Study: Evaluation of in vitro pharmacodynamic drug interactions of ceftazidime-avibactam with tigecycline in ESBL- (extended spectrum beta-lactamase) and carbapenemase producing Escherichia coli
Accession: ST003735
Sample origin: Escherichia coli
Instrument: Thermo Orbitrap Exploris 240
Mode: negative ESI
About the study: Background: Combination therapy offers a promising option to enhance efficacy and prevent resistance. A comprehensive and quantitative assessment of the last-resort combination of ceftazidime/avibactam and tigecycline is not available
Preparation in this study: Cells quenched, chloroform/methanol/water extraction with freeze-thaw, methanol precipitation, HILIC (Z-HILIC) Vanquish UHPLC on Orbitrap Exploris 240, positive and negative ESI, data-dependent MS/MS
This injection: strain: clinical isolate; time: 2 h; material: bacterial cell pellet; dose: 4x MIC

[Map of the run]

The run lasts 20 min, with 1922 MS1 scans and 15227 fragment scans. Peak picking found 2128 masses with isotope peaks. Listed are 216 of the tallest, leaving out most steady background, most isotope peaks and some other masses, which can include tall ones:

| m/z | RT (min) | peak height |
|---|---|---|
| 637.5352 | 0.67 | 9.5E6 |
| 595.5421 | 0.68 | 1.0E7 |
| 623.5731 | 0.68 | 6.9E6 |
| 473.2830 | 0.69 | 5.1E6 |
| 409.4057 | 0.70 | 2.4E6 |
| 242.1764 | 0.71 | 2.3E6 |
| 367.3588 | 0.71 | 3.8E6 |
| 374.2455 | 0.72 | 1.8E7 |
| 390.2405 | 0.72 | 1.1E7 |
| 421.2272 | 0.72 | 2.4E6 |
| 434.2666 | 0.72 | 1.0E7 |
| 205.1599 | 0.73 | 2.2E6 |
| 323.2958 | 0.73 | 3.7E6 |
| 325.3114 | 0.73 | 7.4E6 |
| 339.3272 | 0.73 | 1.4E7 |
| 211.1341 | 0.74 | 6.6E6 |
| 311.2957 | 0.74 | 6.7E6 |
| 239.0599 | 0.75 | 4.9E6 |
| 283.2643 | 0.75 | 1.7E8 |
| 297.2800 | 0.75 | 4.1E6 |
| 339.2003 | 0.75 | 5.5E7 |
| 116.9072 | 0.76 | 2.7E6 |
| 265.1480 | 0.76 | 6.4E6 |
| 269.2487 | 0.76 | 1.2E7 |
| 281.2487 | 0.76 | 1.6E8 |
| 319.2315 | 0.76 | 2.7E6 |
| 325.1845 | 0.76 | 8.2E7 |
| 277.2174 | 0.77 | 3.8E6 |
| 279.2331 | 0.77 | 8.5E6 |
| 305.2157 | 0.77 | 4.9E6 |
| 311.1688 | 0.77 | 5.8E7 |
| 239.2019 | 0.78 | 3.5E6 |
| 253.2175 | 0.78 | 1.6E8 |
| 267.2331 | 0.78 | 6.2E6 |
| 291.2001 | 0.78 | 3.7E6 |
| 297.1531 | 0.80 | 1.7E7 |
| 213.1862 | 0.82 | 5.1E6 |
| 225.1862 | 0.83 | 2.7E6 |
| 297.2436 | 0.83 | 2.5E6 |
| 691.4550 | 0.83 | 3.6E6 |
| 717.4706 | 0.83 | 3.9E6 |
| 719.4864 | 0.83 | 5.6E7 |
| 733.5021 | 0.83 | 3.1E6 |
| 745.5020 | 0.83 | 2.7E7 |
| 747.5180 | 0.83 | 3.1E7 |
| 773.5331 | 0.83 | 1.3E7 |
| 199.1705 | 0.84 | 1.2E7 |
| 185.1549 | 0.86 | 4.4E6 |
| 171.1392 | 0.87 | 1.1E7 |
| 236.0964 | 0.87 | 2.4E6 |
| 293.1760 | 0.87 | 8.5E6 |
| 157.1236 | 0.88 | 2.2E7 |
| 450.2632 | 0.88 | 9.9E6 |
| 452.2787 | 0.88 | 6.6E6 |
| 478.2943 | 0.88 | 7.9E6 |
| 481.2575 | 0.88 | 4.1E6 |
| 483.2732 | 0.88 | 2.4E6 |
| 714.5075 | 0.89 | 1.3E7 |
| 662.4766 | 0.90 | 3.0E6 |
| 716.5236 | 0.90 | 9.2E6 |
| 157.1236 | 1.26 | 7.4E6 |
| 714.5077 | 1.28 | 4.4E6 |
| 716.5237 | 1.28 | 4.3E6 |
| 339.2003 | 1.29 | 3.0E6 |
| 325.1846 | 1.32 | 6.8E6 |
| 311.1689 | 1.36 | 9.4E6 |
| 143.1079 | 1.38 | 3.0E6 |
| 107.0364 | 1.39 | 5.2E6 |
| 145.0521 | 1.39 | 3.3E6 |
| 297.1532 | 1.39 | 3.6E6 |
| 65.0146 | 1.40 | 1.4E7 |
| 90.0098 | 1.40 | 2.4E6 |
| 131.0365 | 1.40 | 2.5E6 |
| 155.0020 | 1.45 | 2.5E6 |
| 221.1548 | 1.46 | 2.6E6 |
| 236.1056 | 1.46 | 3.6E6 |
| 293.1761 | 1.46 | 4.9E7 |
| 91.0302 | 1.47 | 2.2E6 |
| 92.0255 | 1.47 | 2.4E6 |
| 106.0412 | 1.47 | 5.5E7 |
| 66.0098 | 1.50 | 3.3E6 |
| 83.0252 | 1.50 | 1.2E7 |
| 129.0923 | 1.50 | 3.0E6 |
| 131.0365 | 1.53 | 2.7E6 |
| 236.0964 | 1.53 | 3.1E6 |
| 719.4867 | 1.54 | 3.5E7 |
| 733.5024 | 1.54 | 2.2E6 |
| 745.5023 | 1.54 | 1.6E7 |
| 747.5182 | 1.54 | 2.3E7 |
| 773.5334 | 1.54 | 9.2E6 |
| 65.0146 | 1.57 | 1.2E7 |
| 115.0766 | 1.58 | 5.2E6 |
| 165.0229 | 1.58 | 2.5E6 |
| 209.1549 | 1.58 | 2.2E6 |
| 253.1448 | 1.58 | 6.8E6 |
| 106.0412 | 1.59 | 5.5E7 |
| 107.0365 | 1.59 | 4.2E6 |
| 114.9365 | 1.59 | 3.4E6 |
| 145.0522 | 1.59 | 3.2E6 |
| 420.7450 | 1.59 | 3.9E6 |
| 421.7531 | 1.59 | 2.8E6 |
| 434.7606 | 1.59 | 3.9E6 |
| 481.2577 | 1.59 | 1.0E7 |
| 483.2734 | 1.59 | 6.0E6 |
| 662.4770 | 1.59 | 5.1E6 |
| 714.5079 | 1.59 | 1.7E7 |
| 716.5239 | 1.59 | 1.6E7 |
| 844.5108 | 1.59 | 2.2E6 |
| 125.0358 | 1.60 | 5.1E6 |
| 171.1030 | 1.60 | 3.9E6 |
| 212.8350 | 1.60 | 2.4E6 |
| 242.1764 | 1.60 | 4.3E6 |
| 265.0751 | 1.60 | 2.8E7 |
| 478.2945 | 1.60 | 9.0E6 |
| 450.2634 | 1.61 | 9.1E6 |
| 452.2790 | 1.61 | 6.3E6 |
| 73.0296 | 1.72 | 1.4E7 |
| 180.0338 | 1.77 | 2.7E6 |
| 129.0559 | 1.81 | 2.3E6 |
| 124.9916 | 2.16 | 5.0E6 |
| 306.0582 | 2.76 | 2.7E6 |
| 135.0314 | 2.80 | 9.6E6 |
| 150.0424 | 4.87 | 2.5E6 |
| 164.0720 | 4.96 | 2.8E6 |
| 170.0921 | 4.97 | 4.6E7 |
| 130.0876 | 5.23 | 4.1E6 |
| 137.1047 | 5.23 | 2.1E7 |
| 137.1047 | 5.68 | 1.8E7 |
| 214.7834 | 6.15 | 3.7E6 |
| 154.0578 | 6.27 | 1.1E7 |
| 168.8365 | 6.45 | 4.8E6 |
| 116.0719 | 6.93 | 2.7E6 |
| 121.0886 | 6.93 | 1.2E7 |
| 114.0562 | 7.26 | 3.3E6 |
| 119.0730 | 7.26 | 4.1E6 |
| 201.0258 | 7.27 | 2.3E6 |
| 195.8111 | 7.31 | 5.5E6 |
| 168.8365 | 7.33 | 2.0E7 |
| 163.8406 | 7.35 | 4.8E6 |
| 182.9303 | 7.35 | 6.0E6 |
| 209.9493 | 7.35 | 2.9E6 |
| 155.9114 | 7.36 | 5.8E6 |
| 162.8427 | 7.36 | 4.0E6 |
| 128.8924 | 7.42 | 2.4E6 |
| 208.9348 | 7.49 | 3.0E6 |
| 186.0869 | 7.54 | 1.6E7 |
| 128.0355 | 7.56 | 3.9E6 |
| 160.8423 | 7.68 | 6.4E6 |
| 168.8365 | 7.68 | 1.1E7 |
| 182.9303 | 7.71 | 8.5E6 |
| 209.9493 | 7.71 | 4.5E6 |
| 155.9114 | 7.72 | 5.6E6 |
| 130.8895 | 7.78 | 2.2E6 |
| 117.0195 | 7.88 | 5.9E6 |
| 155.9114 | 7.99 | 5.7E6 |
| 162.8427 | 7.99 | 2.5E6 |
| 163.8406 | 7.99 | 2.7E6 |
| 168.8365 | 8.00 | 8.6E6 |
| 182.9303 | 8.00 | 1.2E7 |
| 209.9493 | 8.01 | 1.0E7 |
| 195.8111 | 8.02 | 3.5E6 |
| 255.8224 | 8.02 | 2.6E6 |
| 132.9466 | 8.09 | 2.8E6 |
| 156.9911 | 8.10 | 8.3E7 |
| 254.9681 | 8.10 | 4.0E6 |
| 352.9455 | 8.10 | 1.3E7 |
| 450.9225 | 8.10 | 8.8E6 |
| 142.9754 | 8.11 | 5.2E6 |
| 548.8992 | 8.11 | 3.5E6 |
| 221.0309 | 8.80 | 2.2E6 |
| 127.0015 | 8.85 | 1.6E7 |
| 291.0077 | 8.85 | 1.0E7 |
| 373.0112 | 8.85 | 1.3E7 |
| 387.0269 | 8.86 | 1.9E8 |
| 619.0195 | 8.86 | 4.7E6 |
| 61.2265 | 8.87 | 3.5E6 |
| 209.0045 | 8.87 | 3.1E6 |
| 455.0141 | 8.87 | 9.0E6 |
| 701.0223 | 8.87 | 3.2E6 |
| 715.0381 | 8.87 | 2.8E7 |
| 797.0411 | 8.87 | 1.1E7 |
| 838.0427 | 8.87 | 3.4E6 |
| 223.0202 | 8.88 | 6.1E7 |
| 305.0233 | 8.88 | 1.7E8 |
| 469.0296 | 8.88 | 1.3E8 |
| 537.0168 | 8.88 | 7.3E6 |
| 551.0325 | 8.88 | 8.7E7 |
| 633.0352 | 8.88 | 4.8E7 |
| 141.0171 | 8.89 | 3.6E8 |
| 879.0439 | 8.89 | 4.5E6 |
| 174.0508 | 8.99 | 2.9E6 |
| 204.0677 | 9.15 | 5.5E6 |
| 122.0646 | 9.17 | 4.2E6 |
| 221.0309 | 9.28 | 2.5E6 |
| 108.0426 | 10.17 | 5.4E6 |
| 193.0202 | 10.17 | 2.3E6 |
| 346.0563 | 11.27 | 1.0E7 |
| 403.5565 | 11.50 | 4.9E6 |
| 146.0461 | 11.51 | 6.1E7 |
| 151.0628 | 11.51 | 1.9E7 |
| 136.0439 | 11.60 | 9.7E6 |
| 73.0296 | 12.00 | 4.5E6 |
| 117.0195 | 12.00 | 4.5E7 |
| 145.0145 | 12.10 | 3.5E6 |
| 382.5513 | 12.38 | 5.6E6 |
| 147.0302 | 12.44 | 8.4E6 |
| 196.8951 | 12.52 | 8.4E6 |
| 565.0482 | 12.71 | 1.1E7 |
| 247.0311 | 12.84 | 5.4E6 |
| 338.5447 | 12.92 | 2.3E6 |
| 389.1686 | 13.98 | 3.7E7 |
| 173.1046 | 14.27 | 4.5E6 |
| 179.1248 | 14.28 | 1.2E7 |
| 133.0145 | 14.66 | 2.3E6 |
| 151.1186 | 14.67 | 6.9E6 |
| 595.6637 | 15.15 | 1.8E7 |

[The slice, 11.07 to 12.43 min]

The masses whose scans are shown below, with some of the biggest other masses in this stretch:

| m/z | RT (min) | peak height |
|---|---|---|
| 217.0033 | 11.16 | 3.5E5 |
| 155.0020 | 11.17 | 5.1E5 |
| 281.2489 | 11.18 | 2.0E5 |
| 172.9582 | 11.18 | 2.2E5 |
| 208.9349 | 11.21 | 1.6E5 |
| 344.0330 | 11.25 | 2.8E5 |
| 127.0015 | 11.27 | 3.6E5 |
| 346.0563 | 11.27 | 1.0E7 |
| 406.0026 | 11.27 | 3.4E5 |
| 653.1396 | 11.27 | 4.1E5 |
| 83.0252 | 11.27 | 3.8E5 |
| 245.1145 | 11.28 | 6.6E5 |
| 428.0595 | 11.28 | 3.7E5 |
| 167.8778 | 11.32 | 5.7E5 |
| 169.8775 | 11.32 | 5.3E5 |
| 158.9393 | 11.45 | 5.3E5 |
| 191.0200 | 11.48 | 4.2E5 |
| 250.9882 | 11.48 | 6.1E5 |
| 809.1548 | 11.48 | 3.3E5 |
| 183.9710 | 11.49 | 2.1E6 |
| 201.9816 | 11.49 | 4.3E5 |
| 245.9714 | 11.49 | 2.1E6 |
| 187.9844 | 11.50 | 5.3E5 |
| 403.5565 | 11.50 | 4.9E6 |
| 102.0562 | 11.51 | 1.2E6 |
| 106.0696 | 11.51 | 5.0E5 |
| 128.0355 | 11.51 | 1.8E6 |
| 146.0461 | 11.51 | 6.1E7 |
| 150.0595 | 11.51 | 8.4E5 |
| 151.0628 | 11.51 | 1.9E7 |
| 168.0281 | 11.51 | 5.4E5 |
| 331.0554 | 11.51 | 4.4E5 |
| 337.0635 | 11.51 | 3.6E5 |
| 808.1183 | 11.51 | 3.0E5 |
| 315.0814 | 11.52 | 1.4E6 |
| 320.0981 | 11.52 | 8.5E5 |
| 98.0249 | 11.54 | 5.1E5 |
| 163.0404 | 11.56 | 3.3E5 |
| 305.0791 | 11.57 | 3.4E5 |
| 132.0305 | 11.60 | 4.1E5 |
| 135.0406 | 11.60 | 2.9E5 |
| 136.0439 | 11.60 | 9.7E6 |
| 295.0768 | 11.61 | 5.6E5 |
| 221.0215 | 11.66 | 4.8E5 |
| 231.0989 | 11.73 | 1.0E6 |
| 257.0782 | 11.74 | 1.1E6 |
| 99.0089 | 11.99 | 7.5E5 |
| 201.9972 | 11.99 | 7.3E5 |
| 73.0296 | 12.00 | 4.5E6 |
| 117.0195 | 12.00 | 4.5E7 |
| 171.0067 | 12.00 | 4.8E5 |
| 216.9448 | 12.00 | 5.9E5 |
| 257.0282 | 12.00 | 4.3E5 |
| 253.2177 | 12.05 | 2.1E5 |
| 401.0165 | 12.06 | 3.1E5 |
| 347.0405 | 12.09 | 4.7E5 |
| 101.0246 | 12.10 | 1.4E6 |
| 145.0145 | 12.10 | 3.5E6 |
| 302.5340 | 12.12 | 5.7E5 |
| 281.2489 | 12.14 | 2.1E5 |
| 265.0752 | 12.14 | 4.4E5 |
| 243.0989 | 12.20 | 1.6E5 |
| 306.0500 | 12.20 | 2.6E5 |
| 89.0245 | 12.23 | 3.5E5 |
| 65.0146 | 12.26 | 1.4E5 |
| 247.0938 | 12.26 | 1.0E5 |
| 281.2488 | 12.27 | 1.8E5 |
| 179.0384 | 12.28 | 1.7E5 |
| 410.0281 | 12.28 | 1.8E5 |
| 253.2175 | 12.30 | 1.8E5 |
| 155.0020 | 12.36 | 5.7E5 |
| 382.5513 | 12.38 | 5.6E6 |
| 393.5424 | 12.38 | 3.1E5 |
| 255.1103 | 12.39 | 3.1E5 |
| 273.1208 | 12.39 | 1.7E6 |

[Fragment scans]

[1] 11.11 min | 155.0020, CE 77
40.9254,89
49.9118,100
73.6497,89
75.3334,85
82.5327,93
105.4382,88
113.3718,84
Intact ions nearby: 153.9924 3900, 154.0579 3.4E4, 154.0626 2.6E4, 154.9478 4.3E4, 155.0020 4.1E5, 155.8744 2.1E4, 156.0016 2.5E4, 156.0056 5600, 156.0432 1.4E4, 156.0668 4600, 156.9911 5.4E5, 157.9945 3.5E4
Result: Ion formula probably C3H7O5S-. This scan alone may not settle the call. Some main peaks are unassigned, so the spectrum may be mixed.

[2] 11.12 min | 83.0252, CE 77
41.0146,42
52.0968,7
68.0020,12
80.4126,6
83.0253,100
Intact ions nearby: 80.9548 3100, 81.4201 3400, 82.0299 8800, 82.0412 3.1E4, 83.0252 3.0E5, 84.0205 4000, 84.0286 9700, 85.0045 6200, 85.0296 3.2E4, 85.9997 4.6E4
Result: C3H3N2O-; most likely C3H4N2O as [M-H]-. No structure assigned.
Ranked candidates for C3H4N2O [M-H]-:
  N-cyanoacetamide, CC(=O)NC#N 0.39
  other 0.61
Peak assignments:
  68.0020 = C2N2O-•
  83.0253 = C3H3N2O- (precursor)

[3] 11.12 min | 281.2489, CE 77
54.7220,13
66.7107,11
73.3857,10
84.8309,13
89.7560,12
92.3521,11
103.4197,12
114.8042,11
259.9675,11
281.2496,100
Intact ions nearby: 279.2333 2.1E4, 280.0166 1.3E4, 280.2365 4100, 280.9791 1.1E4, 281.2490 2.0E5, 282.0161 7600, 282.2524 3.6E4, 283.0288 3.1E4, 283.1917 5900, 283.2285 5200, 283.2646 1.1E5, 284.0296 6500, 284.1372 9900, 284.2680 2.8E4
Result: Composition C18H33O2-; not identified further. This scan alone may not settle the call. Some main peaks are unassigned, so the spectrum may be mixed.

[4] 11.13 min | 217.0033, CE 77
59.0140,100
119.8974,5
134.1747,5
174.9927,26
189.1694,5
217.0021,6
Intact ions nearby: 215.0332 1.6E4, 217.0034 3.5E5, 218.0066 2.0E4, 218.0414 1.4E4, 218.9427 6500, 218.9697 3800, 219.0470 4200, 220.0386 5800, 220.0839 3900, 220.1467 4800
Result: Ranked ion formulas (unconfirmed): C4H11O6P2-, score 0.20. Neutral losses: C2H2O to 174.9927.

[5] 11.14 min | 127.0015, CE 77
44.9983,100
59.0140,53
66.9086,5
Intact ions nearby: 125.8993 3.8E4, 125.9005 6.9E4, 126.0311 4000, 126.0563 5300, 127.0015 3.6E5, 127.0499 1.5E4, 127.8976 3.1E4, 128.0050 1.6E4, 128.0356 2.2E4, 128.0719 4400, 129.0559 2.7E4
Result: Probably not a sample metabolite as such: salt cluster ion, C3H4O4Na-.

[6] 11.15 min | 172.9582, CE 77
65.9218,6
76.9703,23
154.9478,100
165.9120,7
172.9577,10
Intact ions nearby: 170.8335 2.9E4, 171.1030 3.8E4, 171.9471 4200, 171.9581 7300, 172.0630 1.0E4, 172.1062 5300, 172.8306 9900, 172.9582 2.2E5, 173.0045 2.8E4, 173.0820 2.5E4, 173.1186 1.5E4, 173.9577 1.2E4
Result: Ion formula probably C2H5O5S2-. This scan alone may not settle the call.
Peak assignments:
  76.9703 = CHO2S-
  154.9478 = C2H3O4S2-
  172.9577 = C2H5O5S2- (precursor)

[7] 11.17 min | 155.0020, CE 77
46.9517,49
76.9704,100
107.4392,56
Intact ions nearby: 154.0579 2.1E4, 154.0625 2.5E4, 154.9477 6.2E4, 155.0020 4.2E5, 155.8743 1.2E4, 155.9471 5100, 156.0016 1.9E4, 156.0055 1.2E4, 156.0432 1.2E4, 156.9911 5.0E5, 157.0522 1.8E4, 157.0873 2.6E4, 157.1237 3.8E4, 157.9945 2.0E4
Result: Ion formula probably C3H7O5S-. This scan alone may not settle the call.

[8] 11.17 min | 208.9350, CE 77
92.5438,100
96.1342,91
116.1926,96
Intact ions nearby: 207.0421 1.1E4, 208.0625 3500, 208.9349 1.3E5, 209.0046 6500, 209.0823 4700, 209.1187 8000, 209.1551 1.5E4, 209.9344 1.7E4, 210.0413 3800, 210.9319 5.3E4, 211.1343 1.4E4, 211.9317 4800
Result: Ion formula probably C2H6ClO5S2-. This ion alone may not settle the call. Some main peaks are unassigned, so the spectrum may be mixed.

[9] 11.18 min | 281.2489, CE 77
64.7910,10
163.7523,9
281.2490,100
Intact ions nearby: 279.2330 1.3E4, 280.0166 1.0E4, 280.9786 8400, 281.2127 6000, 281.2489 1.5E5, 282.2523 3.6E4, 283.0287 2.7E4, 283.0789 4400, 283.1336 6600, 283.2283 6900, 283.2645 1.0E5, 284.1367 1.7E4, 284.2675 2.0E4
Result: Composition C18H33O2-; not identified further. This scan alone may not settle the call.

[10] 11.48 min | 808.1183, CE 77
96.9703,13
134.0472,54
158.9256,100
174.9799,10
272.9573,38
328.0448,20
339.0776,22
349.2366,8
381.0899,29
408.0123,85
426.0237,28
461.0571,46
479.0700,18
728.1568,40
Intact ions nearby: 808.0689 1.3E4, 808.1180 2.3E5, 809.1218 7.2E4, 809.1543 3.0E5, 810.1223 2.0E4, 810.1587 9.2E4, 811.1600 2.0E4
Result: Acetyl-CoA, C23H38N7O17P3S, [M-H]-, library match (level 2). SMILES CC(=O)SCCNC(=O)CCNC(=O)C(O)C(C)(C)COP(=O)(O)OP(=O)(O)OCC1OC(n2cnc3c(N)ncnc32)C(O)C1OP(=O)(O)O. Compound class: Fatty Acyls.
Peak assignments:
  134.0472 = C5H4N5- deprotonated adenine

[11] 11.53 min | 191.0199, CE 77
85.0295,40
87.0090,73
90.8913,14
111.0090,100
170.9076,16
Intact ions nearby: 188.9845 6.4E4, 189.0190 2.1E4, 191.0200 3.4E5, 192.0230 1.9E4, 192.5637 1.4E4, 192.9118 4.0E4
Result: Composition C6H7O7-; not identified further.
Peak assignments:
  85.0295 = C4H5O2-
  87.0090 = C3H3O3-
  111.0090 = C5H3O3-

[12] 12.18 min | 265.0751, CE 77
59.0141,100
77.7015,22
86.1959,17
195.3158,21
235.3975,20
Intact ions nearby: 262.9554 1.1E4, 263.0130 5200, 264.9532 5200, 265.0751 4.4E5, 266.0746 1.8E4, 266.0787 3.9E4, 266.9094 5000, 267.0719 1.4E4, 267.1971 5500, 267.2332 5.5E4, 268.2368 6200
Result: Ion formula probably C10H17O6S-. This scan alone may not settle the call.
Peak assignments:
  59.0141 = C2H3O2-

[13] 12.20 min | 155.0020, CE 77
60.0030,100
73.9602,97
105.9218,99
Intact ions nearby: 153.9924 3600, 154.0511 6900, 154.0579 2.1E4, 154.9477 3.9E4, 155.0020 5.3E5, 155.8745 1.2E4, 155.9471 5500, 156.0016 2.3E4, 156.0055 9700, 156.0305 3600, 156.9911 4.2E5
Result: Ion formula probably C3H7O5S-. This scan alone may not settle the call.

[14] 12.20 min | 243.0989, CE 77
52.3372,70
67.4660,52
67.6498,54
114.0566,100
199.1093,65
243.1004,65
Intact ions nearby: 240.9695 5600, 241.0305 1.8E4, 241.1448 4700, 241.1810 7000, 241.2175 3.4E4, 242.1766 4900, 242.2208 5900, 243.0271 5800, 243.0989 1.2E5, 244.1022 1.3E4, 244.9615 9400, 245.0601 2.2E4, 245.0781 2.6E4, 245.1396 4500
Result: C10H15N2O5-; most likely C10H16N2O5 as [M-H]-. No structure assigned.

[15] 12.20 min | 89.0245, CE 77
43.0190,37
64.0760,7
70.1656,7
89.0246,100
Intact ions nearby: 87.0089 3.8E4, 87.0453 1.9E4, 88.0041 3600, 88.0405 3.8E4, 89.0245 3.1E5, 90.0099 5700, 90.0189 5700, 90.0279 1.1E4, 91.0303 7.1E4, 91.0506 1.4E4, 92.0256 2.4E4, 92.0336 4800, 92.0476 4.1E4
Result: Composition C3H5O3-; not identified further. This scan alone may not settle the call.
Peak assignments:
  43.0190 = C2H3O-
  89.0246 = C3H5O3- (precursor)

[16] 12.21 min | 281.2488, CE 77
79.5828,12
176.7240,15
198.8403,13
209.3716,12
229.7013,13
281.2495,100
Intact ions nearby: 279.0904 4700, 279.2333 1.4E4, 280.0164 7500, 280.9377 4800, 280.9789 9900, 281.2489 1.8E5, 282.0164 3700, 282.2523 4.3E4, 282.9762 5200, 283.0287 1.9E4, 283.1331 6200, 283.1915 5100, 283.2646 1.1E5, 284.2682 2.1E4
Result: Composition C18H33O2-; not identified further. This scan alone may not settle the call.

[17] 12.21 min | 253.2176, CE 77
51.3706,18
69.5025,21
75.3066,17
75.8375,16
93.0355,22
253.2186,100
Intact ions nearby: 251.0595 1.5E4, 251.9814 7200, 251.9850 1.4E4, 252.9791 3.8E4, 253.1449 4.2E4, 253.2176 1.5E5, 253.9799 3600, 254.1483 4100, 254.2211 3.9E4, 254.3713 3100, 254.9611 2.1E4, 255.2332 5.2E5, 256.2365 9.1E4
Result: Ion formula probably C16H29O2-. This scan alone may not settle the call.

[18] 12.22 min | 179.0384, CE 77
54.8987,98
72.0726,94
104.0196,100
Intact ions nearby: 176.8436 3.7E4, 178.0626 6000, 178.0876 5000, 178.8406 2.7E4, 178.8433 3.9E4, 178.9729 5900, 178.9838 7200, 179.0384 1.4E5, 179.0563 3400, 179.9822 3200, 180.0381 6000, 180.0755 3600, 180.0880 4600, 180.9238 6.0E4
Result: Reads as inorganic or metal-containing ion. This scan alone may not settle the call.

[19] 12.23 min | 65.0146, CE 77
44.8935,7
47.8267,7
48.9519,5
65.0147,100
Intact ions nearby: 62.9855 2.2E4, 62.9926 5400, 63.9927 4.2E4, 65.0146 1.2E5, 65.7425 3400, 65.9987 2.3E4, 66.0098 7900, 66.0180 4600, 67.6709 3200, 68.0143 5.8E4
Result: Composition C3HN2-; not identified further. This scan alone may not settle the call.

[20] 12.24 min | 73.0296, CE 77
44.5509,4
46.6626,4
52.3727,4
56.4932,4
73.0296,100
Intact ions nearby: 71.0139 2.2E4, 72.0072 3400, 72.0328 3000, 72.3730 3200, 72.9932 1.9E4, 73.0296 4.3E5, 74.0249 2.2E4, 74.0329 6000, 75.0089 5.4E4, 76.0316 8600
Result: Ion formula probably C3H5O2-. This scan alone may not settle the call.

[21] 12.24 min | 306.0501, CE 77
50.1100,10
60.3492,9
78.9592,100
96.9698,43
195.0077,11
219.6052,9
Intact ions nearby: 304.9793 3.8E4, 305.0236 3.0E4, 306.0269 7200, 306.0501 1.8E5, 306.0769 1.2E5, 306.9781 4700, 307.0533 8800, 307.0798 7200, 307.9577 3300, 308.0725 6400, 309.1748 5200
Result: 2'-deoxycytidine 5'-monophosphate, Nc1ccn(C2CC(O)C(COP(=O)(O)O)O2)c(=O)n1; C9H14N3O7P, [M-H]-. No standard was run. Likely class: Pyrimidine nucleotides.
Ranked candidates for C9H14N3O7P [M-H]-:
  2'-deoxycytidine 5'-monophosphate, Nc1ccn(C2CC(O)C(COP(=O)(O)O)O2)c(=O)n1 0.92
  other 0.08
Peak assignments:
  78.9592 = O3P- metaphosphate
  96.9698 = H2O4P- dihydrogen phosphate

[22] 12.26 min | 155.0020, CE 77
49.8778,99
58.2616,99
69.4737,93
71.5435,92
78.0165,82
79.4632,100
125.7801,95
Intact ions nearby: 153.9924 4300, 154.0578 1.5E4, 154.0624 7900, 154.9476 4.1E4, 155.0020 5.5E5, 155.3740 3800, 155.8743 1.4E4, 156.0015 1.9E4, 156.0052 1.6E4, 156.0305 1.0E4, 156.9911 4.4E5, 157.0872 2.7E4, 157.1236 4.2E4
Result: Ion formula probably C3H7O5S-. This scan alone may not settle the call. Some main peaks are unassigned, so the spectrum may be mixed.

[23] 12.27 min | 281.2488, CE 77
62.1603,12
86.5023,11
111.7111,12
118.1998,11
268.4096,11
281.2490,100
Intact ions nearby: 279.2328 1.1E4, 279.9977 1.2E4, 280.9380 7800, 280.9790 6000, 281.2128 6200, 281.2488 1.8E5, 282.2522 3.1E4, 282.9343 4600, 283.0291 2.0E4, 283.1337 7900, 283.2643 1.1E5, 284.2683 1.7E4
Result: Composition C18H33O2-; not identified further. This scan alone may not settle the call.

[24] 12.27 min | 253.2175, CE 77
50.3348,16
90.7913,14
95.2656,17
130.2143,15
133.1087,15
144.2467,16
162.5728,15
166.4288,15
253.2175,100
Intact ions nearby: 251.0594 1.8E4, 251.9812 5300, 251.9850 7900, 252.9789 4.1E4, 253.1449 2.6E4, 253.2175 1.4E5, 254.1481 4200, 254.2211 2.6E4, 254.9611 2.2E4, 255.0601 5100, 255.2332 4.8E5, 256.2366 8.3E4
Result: Ion formula probably C16H29O2-. This scan alone may not settle the call. Some main peaks are unassigned, so the spectrum may be mixed.

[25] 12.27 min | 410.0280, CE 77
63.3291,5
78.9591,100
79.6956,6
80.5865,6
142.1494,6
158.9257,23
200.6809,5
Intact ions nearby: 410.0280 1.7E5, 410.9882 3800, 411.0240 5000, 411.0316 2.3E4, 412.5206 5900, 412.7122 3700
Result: [M-H]- of C10H15N5O9P2; probably 2'-deoxyadenosine 5'-diphosphate, Nc1ncnc2c1ncn2C1CC(O)C(COP(=O)(O)OP(=O)(O)O)O1 or a near isomer.
Ranked candidates for C10H15N5O9P2 [M-H]-:
  2'-deoxyadenosine 5'-diphosphate, Nc1ncnc2c1ncn2C1CC(O)C(COP(=O)(O)OP(=O)(O)O)O1 0.48
  Nc1ncnc2c1ncn2C1OC(COP(=O)(O)OP(=O)(O)O)CC1O 0.11
  Nc1nc2c(ncn2C2CCC(COP(=O)(O)OP(=O)(O)O)O2)c(=O)[nH]1 0.08
  CC1OC(n2cnc3c(N)ncnc32)C(OP(=O)(O)O)C1OP(=O)(O)O 0.04
  other 0.29
Peak assignments:
  78.9591 = O3P-

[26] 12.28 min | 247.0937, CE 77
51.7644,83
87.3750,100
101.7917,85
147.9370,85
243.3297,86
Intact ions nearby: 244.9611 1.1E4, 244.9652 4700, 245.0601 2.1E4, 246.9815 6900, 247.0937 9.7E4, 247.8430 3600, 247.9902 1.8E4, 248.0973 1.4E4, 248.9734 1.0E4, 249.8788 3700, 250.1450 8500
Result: Composition C9H15N2O6-; not identified further. This scan alone may not settle the call. Some main peaks are unassigned, so the spectrum may be mixed.

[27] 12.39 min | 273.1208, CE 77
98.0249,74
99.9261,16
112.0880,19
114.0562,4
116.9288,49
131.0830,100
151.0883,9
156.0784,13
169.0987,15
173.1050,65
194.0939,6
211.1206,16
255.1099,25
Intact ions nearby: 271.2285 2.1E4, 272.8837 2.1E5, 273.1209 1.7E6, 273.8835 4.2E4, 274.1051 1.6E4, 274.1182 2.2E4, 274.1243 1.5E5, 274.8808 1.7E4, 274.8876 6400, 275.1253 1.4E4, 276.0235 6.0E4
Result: C10H17N4O5-; most likely C10H18N4O5 as [M-H]-. No structure assigned. Likely class: Carboxylic acids and derivatives.
Ranked candidates for C10H18N4O5 [M-H]-:
  5-carbamimidamido-2-(3-carboxypropanoylamino)pentanoic acid, NC(N)=NCCCC(NC(=O)CCC(=O)O)C(=O)O 0.37
  other 0.63
Peak assignments:
  98.0249 = C4H4NO2-
  112.0880 = C5H10N3-
  114.0562 = C5H8NO2-
  131.0830 = C5H11N2O2-
  151.0883 = C8H11N2O-
  156.0784 = C6H10N3O2-
  169.0987 = C8H13N2O2-
  173.1050 = C6H13N4O2-
  194.0939 = C9H12N3O2-
  211.1206 = C9H15N4O2-
  255.1099 = C10H15N4O4-

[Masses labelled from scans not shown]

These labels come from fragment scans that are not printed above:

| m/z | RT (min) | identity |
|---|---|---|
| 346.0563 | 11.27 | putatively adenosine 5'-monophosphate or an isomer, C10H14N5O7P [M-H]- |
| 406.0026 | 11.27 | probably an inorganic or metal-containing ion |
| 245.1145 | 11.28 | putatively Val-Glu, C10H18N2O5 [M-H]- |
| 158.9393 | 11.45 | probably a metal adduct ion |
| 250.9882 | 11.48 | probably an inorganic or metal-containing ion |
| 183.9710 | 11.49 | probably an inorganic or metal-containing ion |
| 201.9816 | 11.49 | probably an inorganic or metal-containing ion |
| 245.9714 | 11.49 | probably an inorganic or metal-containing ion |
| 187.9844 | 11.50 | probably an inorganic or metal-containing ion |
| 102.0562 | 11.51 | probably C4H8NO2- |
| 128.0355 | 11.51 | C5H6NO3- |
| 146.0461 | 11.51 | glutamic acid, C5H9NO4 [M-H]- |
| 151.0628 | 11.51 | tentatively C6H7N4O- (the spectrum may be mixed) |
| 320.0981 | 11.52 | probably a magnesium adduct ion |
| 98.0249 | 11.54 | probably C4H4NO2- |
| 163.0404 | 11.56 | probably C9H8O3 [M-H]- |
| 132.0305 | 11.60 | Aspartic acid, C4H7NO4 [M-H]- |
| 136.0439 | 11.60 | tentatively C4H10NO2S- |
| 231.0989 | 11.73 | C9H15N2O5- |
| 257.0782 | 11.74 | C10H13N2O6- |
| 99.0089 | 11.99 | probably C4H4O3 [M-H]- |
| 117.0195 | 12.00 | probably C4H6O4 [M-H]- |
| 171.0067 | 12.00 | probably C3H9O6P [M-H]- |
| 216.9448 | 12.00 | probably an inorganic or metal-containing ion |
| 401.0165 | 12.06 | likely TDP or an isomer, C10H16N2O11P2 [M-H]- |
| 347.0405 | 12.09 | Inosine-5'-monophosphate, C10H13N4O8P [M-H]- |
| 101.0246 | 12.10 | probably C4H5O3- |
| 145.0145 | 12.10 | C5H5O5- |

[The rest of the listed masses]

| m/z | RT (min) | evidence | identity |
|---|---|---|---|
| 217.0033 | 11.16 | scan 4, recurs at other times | unlabelled (perhaps background, or a peak's tail) |
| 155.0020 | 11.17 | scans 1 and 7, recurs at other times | tentatively C3H7O5S- (the spectrum may be mixed) (perhaps background, or a peak's tail) |
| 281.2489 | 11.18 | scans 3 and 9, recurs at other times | probably C18H33O2- (the spectrum may be mixed) (perhaps background, or a peak's tail) |
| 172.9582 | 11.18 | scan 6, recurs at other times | tentatively C2H5O5S2- (perhaps background, or a peak's tail) |
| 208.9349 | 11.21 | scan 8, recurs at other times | tentatively C2H6ClO5S2- (the spectrum may be mixed) (perhaps background, or a peak's tail) |
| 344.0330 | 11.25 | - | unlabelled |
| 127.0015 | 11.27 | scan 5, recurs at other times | probably a salt cluster ion (perhaps background, or a peak's tail) |
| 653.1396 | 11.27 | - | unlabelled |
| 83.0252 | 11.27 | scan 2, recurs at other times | probably C3H4N2O [M-H]- (perhaps background, or a peak's tail) |
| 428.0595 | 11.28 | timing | probably [M-H+CH3COONa]- of the molecule that gives 346.0563 (putatively adenosine 5'-monophosphate or an isomer) |
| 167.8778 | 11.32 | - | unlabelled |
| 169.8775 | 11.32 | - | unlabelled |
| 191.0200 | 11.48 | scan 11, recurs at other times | C6H7O7- (perhaps background, or a peak's tail) |
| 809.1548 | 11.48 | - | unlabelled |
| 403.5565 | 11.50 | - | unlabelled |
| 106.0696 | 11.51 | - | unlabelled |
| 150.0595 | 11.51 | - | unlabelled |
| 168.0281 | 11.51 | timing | probably [M+Na-2H]- of the molecule that gives 146.0461 (glutamic acid) |
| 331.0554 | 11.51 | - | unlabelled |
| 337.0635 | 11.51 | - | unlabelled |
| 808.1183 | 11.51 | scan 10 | putatively Acetyl-CoA, C23H38N7O17P3S [M-H]- |
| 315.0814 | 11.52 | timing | probably [2M+Na-2H]- of the molecule that gives 146.0461 (glutamic acid) |
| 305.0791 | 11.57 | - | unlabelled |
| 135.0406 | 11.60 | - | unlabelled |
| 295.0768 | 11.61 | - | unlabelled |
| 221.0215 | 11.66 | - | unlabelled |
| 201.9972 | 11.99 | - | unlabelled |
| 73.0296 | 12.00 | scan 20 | tentatively C3H5O2- |
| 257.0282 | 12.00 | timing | probably [2M+Na-2H]- of the molecule that gives 117.0195 (C4H6O4) |
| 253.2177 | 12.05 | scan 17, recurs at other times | tentatively C16H29O2- (perhaps background, or a peak's tail) |
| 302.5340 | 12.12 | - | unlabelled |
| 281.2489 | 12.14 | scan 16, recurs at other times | probably C18H33O2- (perhaps background, or a peak's tail) |
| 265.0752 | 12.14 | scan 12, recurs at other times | tentatively C10H17O6S- (perhaps background, or a peak's tail) |
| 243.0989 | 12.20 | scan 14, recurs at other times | probably C10H16N2O5 [M-H]- (perhaps background, or a peak's tail) |
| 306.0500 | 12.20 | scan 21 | 2'-deoxycytidine 5'-monophosphate, C9H14N3O7P [M-H]- |
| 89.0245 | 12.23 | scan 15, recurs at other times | probably C3H5O3- (perhaps background, or a peak's tail) |
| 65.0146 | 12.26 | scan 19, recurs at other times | probably C3HN2- (perhaps background, or a peak's tail) |
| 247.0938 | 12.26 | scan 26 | probably C9H15N2O6- (the spectrum may be mixed) |
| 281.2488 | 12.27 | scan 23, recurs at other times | probably C18H33O2- (perhaps background, or a peak's tail) |
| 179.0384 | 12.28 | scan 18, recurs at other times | probably an inorganic or metal-containing ion (perhaps background, or a peak's tail) |
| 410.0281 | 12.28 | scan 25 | likely 2'-deoxyadenosine 5'-diphosphate or an isomer, C10H15N5O9P2 [M-H]- |
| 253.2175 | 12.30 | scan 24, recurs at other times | tentatively C16H29O2- (the spectrum may be mixed) (perhaps background, or a peak's tail) |
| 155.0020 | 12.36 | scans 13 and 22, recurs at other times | tentatively C3H7O5S- (perhaps background, or a peak's tail) |
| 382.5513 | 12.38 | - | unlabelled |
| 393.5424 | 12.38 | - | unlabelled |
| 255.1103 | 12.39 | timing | probably [M-H-H2O]- of the molecule that gives 273.1208 (C10H18N4O5) |
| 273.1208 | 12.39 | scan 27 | probably C10H18N4O5 [M-H]- |

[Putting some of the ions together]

- At 11.27 min, 2 masses probably come from one molecule, putatively adenosine 5'-monophosphate or an isomer (C10H14N5O7P): 346.0563 [M-H]- and 428.0595 [M-H+CH3COONa]-.
- At 11.51 min, 3 masses probably come from one molecule, glutamic acid (C5H9NO4): 146.0461 [M-H]-, 168.0281 [M+Na-2H]- and 315.0814 [2M+Na-2H]-.
- At 12.00 min, 2 masses probably come from one molecule, C4H6O4: 117.0195 [M-H]- and 257.0282 [2M+Na-2H]-.
- At 12.39 min, 2 masses probably come from one molecule, C10H18N4O5: 273.1208 [M-H]- and 255.1103 [M-H-H2O]-.